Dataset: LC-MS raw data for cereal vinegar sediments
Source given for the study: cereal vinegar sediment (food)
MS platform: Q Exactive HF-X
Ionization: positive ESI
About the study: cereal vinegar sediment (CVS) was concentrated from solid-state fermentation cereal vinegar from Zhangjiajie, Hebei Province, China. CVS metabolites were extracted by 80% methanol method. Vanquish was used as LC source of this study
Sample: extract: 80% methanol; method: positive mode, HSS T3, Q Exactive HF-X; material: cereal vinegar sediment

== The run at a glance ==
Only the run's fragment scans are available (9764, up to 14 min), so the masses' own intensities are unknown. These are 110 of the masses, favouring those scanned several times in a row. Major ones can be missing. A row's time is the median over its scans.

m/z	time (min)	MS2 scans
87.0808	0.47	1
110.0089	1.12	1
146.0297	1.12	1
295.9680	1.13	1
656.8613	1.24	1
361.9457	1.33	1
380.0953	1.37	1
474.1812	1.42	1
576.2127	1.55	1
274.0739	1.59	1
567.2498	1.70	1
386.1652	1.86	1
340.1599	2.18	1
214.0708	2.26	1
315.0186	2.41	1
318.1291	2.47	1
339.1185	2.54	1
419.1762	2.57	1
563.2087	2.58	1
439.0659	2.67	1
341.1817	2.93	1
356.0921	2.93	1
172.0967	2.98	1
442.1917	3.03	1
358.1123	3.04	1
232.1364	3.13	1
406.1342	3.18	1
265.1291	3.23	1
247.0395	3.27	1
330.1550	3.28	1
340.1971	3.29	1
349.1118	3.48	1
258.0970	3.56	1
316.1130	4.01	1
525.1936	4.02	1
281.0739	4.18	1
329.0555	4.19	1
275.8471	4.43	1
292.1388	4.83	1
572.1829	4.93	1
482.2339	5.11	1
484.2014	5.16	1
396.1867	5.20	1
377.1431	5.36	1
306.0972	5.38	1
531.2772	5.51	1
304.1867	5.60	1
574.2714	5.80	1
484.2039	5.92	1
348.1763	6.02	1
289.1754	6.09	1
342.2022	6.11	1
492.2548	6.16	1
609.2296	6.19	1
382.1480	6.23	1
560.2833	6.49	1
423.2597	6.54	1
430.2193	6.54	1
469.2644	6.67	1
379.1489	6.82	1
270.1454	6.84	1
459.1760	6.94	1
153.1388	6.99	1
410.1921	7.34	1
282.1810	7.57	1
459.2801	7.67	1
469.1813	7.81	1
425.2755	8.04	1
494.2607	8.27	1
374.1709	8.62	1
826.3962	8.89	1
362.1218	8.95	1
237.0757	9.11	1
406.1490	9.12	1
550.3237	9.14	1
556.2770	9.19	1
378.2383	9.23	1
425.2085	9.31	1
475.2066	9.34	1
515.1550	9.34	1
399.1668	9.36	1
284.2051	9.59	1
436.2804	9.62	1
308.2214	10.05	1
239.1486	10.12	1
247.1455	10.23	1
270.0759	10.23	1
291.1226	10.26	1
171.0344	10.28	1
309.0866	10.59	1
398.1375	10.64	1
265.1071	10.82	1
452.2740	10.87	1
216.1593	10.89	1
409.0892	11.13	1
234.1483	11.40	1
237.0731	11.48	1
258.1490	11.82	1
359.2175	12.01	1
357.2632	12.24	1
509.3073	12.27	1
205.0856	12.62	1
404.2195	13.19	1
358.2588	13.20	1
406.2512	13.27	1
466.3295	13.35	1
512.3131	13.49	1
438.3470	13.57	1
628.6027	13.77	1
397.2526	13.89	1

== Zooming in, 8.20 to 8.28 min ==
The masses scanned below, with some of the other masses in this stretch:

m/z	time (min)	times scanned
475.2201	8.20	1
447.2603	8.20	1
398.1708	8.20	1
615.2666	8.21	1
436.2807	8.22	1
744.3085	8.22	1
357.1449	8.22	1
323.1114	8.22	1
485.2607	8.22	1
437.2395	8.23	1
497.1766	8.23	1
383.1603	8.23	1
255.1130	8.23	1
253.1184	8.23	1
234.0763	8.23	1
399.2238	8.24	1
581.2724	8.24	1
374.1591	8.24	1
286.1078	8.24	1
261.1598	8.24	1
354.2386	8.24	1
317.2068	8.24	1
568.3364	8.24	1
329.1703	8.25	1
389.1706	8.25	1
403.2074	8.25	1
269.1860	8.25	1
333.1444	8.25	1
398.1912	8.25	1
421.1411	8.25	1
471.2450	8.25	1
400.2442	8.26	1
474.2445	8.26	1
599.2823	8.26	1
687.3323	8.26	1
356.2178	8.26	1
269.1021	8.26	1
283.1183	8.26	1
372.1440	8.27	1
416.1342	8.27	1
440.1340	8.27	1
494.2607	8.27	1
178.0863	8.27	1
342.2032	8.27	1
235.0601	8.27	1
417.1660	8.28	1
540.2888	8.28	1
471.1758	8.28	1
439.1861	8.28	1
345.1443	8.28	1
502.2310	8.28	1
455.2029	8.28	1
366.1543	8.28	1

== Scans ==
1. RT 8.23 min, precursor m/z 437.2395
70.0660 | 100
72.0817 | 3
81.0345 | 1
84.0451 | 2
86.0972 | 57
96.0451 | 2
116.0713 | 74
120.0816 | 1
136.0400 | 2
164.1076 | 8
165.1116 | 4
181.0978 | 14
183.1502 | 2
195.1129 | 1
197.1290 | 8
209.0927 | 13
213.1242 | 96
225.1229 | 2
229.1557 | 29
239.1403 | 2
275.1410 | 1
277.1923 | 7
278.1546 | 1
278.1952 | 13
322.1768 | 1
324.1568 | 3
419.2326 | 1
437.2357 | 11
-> C21H33N4O6+; most likely C21H32N4O6 as [M+H]+. No structure assigned. Likely class: Polypeptides.
Annotated peaks: 70.0660 C4H8N+; 86.0972 C5H12N+; 116.0713 C5H10NO2+; 164.1076 C10H14NO+; 181.0978 C9H13N2O2+; 197.1290 C10H17N2O2+; 209.0927 C10H13N2O3+; 213.1242 C10H17N2O3+; 229.1557 C11H21N2O3+; 277.1923 C16H25N2O2+

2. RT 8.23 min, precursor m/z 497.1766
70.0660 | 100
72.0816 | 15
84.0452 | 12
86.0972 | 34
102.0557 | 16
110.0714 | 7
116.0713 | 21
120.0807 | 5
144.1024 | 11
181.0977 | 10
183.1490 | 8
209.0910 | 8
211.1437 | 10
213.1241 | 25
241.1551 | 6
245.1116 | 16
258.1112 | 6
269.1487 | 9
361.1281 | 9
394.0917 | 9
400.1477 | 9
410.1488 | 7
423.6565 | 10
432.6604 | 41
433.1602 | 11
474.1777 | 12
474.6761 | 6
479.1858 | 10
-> Small ions: 144.1024 C7H14NO2+, 116.0713 C5H10NO2+, 110.0714 C5H8N3+, 102.0557 C4H8NO2+, 86.0972 C5H12N+, 84.0452 C4H6NO+, 72.0816 C4H10N+, 70.0660 C4H8N+. Possible markers: 86.0972 (leucine or isoleucine immonium), 70.0660 (proline immonium).

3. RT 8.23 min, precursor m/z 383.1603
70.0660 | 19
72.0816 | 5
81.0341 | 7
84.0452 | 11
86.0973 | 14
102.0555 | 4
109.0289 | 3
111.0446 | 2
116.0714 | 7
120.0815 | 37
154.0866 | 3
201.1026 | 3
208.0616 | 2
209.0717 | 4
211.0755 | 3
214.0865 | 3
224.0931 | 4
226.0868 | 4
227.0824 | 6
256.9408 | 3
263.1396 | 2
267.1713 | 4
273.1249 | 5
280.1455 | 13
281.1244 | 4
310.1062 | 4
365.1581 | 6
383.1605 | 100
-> Tentative composition C21H23N2O5+. A better scan would help confirm this.
Annotated peaks: 70.0660 C4H8N+; 72.0816 C4H10N+; 81.0341 C5H5O+; 84.0452 C4H6NO+; 86.0973 C5H12N+; 102.0555 C4H8NO2+; 109.0289 C6H5O2+; 111.0446 C6H7O2+; 116.0714 C5H10NO2+; 120.0815 C8H10N+; 154.0866 C8H12NO2+; 201.1026 C12H13N2O+; 208.0616 C10H10NO4+; 209.0717 C13H9N2O+; 211.0755 C14H11O2+; 214.0865 C13H12NO2+; 224.0931 C11H14NO4+; 226.0868 C14H12NO2+; 227.0824 C13H11N2O2+; 263.1396 C14H19N2O3+; 273.1249 C15H17N2O3+; 383.1605 C21H23N2O5+ (precursor)

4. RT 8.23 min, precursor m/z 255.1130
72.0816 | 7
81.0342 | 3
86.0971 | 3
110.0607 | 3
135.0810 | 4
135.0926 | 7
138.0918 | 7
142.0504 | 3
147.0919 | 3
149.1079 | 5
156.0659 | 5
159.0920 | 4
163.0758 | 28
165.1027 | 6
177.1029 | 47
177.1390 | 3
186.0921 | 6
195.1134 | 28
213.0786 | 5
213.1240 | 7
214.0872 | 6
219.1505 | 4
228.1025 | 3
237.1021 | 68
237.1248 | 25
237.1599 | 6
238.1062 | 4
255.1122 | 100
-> Small ions: 159.0920 C10H11N2+, 149.1079 C9H13N2+, 135.0926 C8H11N2+, 135.0810 C9H11O+, 72.0816 C4H10N+.

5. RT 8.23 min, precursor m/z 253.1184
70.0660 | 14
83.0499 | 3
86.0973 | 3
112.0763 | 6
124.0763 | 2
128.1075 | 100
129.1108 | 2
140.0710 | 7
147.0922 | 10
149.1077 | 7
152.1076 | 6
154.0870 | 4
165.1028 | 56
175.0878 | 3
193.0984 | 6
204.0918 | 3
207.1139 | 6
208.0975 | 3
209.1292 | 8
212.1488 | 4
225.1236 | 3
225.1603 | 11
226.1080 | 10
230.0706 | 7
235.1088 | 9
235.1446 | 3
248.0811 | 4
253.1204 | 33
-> C12H17N2O4+; most likely C12H16N2O4 as [M+H]+. No structure assigned.
Annotated peaks: 70.0660 C4H8N+; 112.0763 C6H10NO+; 128.1075 C7H14NO+; 140.0710 C7H10NO2+; 147.0922 C9H11N2+; 149.1077 C9H13N2+; 152.1076 C9H14NO+; 165.1028 C9H13N2O+ (loss of C3H4O3); 193.0984 C10H13N2O2+ (loss of C2H4O2); 207.1139 C11H15N2O2+ (loss of CH2O2); 209.1292 C11H17N2O2+ (loss of CO2); 226.1080 C11H16NO4+ (loss of HCN); 235.1088 C12H15N2O3+ (loss of H2O); 253.1204 C12H17N2O4+ (precursor)

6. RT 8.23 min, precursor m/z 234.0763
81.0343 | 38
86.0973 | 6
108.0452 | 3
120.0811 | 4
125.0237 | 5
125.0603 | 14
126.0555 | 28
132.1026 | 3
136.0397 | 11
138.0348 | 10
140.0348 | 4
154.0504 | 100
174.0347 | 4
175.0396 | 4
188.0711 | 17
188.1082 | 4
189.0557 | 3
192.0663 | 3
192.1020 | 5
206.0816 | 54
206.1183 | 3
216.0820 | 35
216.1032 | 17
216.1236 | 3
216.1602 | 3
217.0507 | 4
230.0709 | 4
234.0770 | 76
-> C12H12NO4+; most likely C12H11NO4 as [M+H]+. No structure assigned.
Annotated peaks: 81.0343 C5H5O+; 125.0237 C6H5O3+; 125.0603 C7H9O2+; 126.0555 C6H8NO2+; 136.0397 C7H6NO2+ (loss of C5H6O2); 154.0504 C7H8NO3+ (loss of C5H4O); 175.0396 C10H7O3+ (loss of C2H5NO); 188.0711 C11H10NO2+ (loss of CH2O2); 206.0816 C11H12NO3+ (loss of CO); 234.0770 C12H12NO4+ (precursor)

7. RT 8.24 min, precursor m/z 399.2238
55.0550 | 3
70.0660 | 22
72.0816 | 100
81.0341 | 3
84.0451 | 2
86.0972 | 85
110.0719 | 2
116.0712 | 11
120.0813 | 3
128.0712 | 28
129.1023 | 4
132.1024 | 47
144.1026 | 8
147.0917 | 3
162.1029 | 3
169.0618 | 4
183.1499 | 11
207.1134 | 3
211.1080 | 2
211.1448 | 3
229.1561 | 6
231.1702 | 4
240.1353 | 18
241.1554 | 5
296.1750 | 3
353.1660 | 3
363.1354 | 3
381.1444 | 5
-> C18H31N4O6+; most likely C18H30N4O6 as [M+H]+. No structure assigned.
Annotated peaks: 70.0660 C4H8N+; 72.0816 C4H10N+; 86.0972 C5H12N+; 116.0712 C5H10NO2+; 128.0712 C6H10NO2+; 132.1024 C6H14NO2+; 144.1026 C7H14NO2+; 169.0618 C7H9N2O3+; 183.1499 C10H19N2O+; 229.1561 C11H21N2O3+; 240.1353 C11H18N3O3+; 241.1554 C12H21N2O3+

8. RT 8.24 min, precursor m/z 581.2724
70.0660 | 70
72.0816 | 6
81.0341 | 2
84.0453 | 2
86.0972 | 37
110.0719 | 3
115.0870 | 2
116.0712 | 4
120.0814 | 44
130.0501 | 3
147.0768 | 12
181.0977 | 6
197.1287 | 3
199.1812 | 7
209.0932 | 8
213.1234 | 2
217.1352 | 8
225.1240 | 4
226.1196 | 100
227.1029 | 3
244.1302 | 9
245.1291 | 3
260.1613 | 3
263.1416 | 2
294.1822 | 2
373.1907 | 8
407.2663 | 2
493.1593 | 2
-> Small ions: 147.0768 C5H11N2O3+, 120.0814 C8H10N+, 86.0972 C5H12N+, 72.0816 C4H10N+, 70.0660 C4H8N+. Possible markers: 120.0814 (phenylalanine immonium), 86.0972 (leucine or isoleucine immonium), 70.0660 (proline immonium).

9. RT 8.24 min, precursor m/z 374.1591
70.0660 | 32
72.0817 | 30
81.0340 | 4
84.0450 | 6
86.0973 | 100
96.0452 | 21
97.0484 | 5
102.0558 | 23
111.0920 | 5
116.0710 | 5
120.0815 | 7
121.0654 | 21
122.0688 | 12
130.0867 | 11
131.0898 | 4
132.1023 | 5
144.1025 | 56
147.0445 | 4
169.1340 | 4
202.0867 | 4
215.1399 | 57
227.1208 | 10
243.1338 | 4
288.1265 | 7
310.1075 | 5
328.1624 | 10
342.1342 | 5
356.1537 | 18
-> Small ions: 144.1025 C7H14NO2+, 130.0867 C6H12NO2+, 121.0654 C8H9O+, 120.0815 C8H10N+, 116.0710 C5H10NO2+, 111.0920 C6H11N2+, 102.0558 C4H8NO2+, 96.0452 C5H6NO+, 86.0973 C5H12N+, 84.0450 C4H6NO+, 72.0817 C4H10N+, 70.0660 C4H8N+. Possible markers: 86.0973 (leucine or isoleucine immonium), 70.0660 (proline immonium).

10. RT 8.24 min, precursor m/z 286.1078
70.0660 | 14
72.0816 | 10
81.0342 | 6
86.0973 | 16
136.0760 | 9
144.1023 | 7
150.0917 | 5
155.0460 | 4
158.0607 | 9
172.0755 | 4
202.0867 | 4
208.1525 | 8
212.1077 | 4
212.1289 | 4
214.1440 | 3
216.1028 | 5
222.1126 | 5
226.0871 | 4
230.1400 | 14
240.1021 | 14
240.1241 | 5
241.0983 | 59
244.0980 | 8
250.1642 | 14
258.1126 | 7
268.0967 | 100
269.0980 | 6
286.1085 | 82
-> C16H16NO4+; most likely C16H15NO4 as [M+H]+. No structure assigned.

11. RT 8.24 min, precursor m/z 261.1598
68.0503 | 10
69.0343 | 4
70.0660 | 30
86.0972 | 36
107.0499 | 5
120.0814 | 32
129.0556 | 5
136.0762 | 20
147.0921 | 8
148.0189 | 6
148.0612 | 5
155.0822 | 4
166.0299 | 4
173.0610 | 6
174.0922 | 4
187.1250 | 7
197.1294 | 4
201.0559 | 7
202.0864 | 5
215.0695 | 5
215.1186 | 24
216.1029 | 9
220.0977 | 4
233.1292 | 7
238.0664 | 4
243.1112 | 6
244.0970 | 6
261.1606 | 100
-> Tentative composition C15H21N2O2+.
Annotated peaks: 68.0503 C4H6N+; 69.0343 C4H5O+; 70.0660 C4H8N+; 86.0972 C5H12N+; 107.0499 C7H7O+; 120.0814 C8H10N+; 136.0762 C8H10NO+; 147.0921 C9H11N2+; 155.0822 C7H11N2O2+; 173.0610 C11H9O2+ (loss of C4H12N2); 174.0922 C11H12NO+ (loss of C4H9NO); 197.1294 C10H17N2O2+ (loss of C5H4); 202.0864 C12H12NO2+ (loss of C3H9N); 215.1186 C13H15N2O+ (loss of C2H6O); 216.1029 C13H14NO2+ (loss of C2H7N); 233.1292 C13H17N2O2+ (loss of C2H4); 261.1606 C15H21N2O2+ (precursor)

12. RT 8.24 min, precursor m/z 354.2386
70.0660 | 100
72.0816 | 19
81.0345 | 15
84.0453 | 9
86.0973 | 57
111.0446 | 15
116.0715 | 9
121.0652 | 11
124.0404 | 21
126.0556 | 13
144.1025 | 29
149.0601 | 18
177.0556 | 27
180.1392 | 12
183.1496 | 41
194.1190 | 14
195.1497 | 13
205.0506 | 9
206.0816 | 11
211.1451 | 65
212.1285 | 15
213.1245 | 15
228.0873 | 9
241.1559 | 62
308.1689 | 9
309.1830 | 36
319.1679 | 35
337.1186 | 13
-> C18H32N3O4+; most likely C18H31N3O4 as [M+H]+. No structure assigned.
Annotated peaks: 70.0660 C4H8N+; 72.0816 C4H10N+; 81.0345 C5H5O+; 84.0453 C4H6NO+; 86.0973 C5H12N+; 111.0446 C6H7O2+; 116.0715 C5H10NO2+; 121.0652 C8H9O+; 124.0404 C6H6NO2+; 126.0556 C6H8NO2+; 144.1025 C7H14NO2+; 149.0601 C9H9O2+; 177.0556 C10H9O3+; 180.1392 C11H18NO+; 183.1496 C10H19N2O+; 194.1190 C11H16NO2+; 195.1497 C11H19N2O+; 211.1451 C11H19N2O2+; 212.1285 C11H18NO3+; 213.1245 C10H17N2O3+; 241.1559 C12H21N2O3+; 309.1830 C16H25N2O4+ (loss of C2H7N)

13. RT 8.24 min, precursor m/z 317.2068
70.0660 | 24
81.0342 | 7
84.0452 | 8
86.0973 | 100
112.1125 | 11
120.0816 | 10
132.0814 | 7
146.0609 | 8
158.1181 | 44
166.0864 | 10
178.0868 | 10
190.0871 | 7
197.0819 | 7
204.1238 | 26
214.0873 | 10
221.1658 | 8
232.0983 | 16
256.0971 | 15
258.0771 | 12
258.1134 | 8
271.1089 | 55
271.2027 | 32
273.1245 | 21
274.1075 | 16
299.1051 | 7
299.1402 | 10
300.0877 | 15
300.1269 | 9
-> Tentative composition C15H29N2O5+.
Annotated peaks: 70.0660 C4H8N+; 81.0342 C5H5O+; 84.0452 C4H6NO+; 86.0973 C5H12N+; 112.1125 C7H14N+; 120.0816 C8H10N+; 132.0814 C9H10N+; 146.0609 C9H8NO+; 158.1181 C8H16NO2+; 166.0864 C9H12NO2+; 204.1238 C9H18NO4+; 221.1658 C13H21N2O+; 271.2027 C14H27N2O3+ (loss of CH2O2)

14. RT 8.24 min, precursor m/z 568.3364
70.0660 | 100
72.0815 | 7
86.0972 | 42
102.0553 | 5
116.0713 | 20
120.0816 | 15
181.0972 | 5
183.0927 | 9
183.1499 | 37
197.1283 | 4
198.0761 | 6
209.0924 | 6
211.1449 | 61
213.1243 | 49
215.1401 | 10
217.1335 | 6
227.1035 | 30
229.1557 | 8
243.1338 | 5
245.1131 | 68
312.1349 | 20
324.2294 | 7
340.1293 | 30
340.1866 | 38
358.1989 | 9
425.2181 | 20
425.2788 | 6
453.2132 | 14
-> C27H46N5O8+; most likely C27H45N5O8 as [M+H]+. No structure assigned.
Annotated peaks: 70.0660 C4H8N+; 72.0815 C4H10N+; 86.0972 C5H12N+; 102.0553 C4H8NO2+; 116.0713 C5H10NO2+; 120.0816 C8H10N+; 181.0972 C9H13N2O2+; 183.0927 C12H11N2+; 183.1499 C10H19N2O+; 198.0761 C9H12NO4+; 209.0924 C10H13N2O3+; 211.1449 C11H19N2O2+; 213.1243 C10H17N2O3+; 215.1401 C10H19N2O3+; 227.1035 C10H15N2O4+; 229.1557 C11H21N2O3+; 245.1131 C8H15N5O4+•; 312.1349 C17H18N3O3+; 324.2294 C17H30N3O3+; 358.1989 C16H28N3O6+; 425.2181 C22H33O8+; 425.2788 C21H37N4O5+; 453.2132 C21H31N3O8+•

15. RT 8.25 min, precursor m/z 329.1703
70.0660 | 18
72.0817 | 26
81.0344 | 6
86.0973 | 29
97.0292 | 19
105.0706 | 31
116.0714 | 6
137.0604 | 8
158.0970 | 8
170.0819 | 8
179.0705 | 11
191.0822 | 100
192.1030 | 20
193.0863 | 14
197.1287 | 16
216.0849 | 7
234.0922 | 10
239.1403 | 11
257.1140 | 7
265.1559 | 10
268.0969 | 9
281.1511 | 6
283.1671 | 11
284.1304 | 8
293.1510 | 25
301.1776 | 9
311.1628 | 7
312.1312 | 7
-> Tentative composition C15H25N2O6+. A better scan would help confirm this.
Annotated peaks: 70.0660 C4H8N+; 72.0817 C4H10N+; 81.0344 C5H5O+; 86.0973 C5H12N+; 97.0292 C5H5O2+; 105.0706 C8H9+; 116.0714 C5H10NO2+; 137.0604 C8H9O2+; 158.0970 C11H12N+; 170.0819 C8H12NO3+; 179.0705 C10H11O3+; 192.1030 C11H14NO2+; 197.1287 C10H17N2O2+; 239.1403 C12H19N2O3+ (loss of C3H6O3); 257.1140 C11H17N2O5+ (loss of C4H8O); 265.1559 C14H21N2O3+ (loss of CH2O2 + H2O); 281.1511 C14H21N2O4+ (loss of CH4O2); 283.1671 C14H23N2O4+ (loss of CH2O2); 293.1510 C15H21N2O4+ (loss of 2 H2O); 301.1776 C14H25N2O5+ (loss of CO)

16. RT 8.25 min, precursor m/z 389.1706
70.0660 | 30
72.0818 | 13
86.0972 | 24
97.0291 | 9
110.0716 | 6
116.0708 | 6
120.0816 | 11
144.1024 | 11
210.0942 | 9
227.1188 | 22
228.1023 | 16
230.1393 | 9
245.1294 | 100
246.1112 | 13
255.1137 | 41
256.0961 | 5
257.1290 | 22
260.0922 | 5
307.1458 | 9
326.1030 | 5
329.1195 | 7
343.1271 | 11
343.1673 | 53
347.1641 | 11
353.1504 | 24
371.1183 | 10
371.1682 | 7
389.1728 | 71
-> Ion C20H25N2O6+; neutral C20H24N2O6, RDBE 10; structure open.
Annotated peaks: 70.0660 C4H8N+; 72.0818 C4H10N+; 86.0972 C5H12N+; 97.0291 C5H5O2+; 116.0708 C5H10NO2+; 120.0816 C8H10N+; 144.1024 C7H14NO2+; 227.1188 C14H15N2O+; 228.1023 C14H14NO2+; 230.1393 C11H20NO4+; 245.1294 C14H17N2O2+; 255.1137 C15H15N2O2+; 257.1290 C15H17N2O2+; 260.0922 C14H14NO4+; 307.1458 C19H19N2O2+; 326.1030 C18H16NO5+; 343.1673 C19H23N2O4+ (loss of CH2O2); 353.1504 C20H21N2O4+ (loss of 2 H2O); 389.1728 C20H25N2O6+ (precursor)

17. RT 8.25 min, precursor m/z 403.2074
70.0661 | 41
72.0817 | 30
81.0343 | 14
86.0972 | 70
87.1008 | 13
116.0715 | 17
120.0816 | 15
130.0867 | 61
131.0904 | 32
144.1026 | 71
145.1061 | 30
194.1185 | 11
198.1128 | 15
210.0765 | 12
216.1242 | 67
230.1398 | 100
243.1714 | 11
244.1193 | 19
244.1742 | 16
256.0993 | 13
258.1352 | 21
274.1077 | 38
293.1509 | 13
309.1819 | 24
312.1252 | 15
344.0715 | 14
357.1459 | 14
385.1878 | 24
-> Small ions: 144.1026 C7H14NO2+, 130.0867 C6H12NO2+, 120.0816 C8H10N+, 116.0715 C5H10NO2+, 86.0972 C5H12N+, 81.0343 C5H5O+. Possible markers: 120.0816 (phenylalanine immonium), 86.0972 (leucine or isoleucine immonium). Candidate ion formulas, none certain: C18H31N2O8+ 0.40.

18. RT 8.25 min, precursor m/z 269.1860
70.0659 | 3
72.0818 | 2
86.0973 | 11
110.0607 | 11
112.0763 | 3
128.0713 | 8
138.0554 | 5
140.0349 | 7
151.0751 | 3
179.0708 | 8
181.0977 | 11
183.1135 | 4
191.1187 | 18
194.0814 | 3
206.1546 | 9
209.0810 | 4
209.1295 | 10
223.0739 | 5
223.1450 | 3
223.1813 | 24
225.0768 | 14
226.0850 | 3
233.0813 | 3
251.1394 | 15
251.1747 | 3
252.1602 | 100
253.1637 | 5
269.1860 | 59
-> Ion formula C14H25N2O3+; adduct and structure open.
Annotated peaks: 86.0973 C5H12N+; 110.0607 C6H8NO+; 128.0713 C6H10NO2+; 138.0554 C7H8NO2+; 140.0349 C6H6NO3+; 181.0977 C9H13N2O2+ (loss of C5H12O); 183.1135 C9H15N2O2+ (loss of C5H10O); 191.1187 C11H15N2O+; 206.1546 C13H20NO+ (loss of CH5NO2); 209.1295 C11H17N2O2+ (loss of C3H8O); 223.1813 C13H23N2O+ (loss of CH2O2); 252.1602 C14H22NO3+ (loss of NH3); 269.1860 C14H25N2O3+ (precursor)

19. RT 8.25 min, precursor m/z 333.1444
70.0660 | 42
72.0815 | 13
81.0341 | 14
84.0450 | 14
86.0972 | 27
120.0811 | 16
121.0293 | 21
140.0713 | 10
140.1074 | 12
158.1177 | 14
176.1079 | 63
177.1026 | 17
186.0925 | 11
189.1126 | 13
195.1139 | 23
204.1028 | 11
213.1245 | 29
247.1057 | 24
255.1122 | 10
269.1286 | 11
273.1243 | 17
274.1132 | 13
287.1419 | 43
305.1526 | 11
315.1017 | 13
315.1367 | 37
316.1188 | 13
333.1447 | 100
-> C17H21N2O5+; most likely C17H20N2O5 as [M+H]+. No structure assigned.
Annotated peaks: 70.0660 C4H8N+; 72.0815 C4H10N+; 81.0341 C5H5O+; 84.0450 C4H6NO+; 86.0972 C5H12N+; 120.0811 C8H10N+; 121.0293 C7H5O2+; 140.0713 C7H10NO2+; 140.1074 C8H14NO+; 158.1177 C8H16NO2+; 176.1079 C11H14NO+; 177.1026 C10H13N2O+; 186.0925 C12H12NO+; 189.1126 C9H17O4+; 195.1139 C10H15N2O2+; 204.1028 C12H14NO2+; 213.1245 C10H17N2O3+; 255.1122 C12H17NO5+•; 273.1243 C15H17N2O3+ (loss of C2H4O2); 316.1188 C17H18NO5+ (loss of NH3); 333.1447 C17H21N2O5+ (precursor)

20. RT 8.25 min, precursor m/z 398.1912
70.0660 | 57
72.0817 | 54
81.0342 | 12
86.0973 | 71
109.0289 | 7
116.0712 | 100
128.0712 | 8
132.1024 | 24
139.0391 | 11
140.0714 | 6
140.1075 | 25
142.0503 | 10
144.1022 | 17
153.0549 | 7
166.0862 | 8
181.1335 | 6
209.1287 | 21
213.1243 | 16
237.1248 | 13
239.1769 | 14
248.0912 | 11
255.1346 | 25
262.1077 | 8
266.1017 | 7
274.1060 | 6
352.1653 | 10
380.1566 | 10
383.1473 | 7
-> C18H28N3O7+; most likely C18H27N3O7 as [M+H]+. No structure assigned.
Annotated peaks: 70.0660 C4H8N+; 72.0817 C4H10N+; 81.0342 C5H5O+; 86.0973 C5H12N+; 109.0289 C6H5O2+; 116.0712 C5H10NO2+; 128.0712 C6H10NO2+; 132.1024 C6H14NO2+; 139.0391 C7H7O3+; 140.0714 C7H10NO2+; 140.1075 C8H14NO+; 142.0503 C6H8NO3+; 144.1022 C7H14NO2+; 153.0549 C8H9O3+; 166.0862 C9H12NO2+; 181.1335 C10H17N2O+; 209.1287 C11H17N2O2+; 213.1243 C10H17N2O3+; 237.1248 C12H17N2O3+; 239.1769 C13H23N2O2+; 255.1346 C12H19N2O4+; 262.1077 C14H16NO4+; 352.1653 C17H24N2O6+•

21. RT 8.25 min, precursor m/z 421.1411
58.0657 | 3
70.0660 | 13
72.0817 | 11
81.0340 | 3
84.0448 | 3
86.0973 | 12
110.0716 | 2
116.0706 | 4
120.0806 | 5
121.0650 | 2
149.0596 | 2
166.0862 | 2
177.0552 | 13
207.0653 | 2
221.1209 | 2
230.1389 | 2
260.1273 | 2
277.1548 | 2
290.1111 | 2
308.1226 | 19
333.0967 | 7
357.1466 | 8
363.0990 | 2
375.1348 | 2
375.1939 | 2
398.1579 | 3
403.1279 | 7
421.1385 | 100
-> Small ions: 121.0650 C8H9O+, 116.0706 C5H10NO2+, 110.0716 C5H8N3+, 86.0973 C5H12N+, 84.0448 C4H6NO+, 81.0340 C5H5O+, 72.0817 C4H10N+, 70.0660 C4H8N+, 58.0657 C3H8N+. Possible markers: 86.0973 (leucine or isoleucine immonium), 84.0448 (glutamate or glutamine fragment), 70.0660 (proline immonium).

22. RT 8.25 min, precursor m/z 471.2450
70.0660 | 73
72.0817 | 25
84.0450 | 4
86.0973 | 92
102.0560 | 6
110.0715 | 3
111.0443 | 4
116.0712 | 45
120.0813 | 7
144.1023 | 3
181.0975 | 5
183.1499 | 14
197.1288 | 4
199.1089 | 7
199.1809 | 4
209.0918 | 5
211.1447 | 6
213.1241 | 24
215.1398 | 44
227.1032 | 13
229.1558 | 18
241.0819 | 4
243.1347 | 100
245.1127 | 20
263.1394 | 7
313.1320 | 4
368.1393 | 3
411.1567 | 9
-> C21H35N4O8+; most likely C21H34N4O8 as [M+H]+. No structure assigned.
Annotated peaks: 70.0660 C4H8N+; 72.0817 C4H10N+; 86.0973 C5H12N+; 102.0560 C4H8NO2+; 116.0712 C5H10NO2+; 120.0813 C8H10N+; 181.0975 C9H13N2O2+; 183.1499 C10H19N2O+; 197.1288 C10H17N2O2+; 199.1089 C9H15N2O3+; 211.1447 C11H19N2O2+; 213.1241 C10H17N2O3+; 215.1398 C10H19N2O3+; 227.1032 C10H15N2O4+; 229.1558 C11H21N2O3+; 243.1347 C11H19N2O4+; 263.1394 C14H19N2O3+

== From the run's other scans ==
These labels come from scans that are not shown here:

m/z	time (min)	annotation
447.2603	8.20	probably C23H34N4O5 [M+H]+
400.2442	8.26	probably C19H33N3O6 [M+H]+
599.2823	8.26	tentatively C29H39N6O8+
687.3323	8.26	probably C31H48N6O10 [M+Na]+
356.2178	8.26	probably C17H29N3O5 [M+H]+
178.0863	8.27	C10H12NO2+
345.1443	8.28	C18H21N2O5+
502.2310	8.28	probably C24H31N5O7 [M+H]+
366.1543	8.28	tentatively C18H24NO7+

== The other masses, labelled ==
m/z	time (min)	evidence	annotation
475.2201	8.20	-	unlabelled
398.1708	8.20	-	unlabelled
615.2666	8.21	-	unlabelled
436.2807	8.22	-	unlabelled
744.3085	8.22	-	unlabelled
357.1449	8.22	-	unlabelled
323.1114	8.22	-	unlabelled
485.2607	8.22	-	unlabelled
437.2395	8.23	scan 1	probably C21H32N4O6 [M+H]+
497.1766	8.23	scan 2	unlabelled
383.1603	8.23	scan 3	tentatively C21H23N2O5+
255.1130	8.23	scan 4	unlabelled
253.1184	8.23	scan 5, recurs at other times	probably C12H16N2O4 [M+H]+ (perhaps background, or a peak's tail)
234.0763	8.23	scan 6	probably C12H11NO4 [M+H]+
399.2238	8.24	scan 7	probably C18H30N4O6 [M+H]+
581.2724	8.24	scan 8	unlabelled
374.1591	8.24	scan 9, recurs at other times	unlabelled (perhaps background, or a peak's tail)
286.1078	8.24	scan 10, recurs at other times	probably C16H15NO4 [M+H]+ (perhaps background, or a peak's tail)
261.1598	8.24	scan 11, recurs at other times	tentatively C15H21N2O2+ (perhaps background, or a peak's tail)
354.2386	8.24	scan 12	probably C18H31N3O4 [M+H]+
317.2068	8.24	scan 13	tentatively C15H29N2O5+
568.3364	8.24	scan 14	probably C27H45N5O8 [M+H]+
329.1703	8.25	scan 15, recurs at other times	tentatively C15H25N2O6+ (perhaps background, or a peak's tail)
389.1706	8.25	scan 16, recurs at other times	C20H25N2O6+ (perhaps background, or a peak's tail)
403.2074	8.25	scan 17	unlabelled
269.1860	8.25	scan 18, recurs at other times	C14H25N2O3+ (perhaps background, or a peak's tail)
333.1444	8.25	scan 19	probably C17H20N2O5 [M+H]+
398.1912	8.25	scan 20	probably C18H27N3O7 [M+H]+
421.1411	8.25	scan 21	unlabelled
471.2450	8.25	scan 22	probably C21H34N4O8 [M+H]+
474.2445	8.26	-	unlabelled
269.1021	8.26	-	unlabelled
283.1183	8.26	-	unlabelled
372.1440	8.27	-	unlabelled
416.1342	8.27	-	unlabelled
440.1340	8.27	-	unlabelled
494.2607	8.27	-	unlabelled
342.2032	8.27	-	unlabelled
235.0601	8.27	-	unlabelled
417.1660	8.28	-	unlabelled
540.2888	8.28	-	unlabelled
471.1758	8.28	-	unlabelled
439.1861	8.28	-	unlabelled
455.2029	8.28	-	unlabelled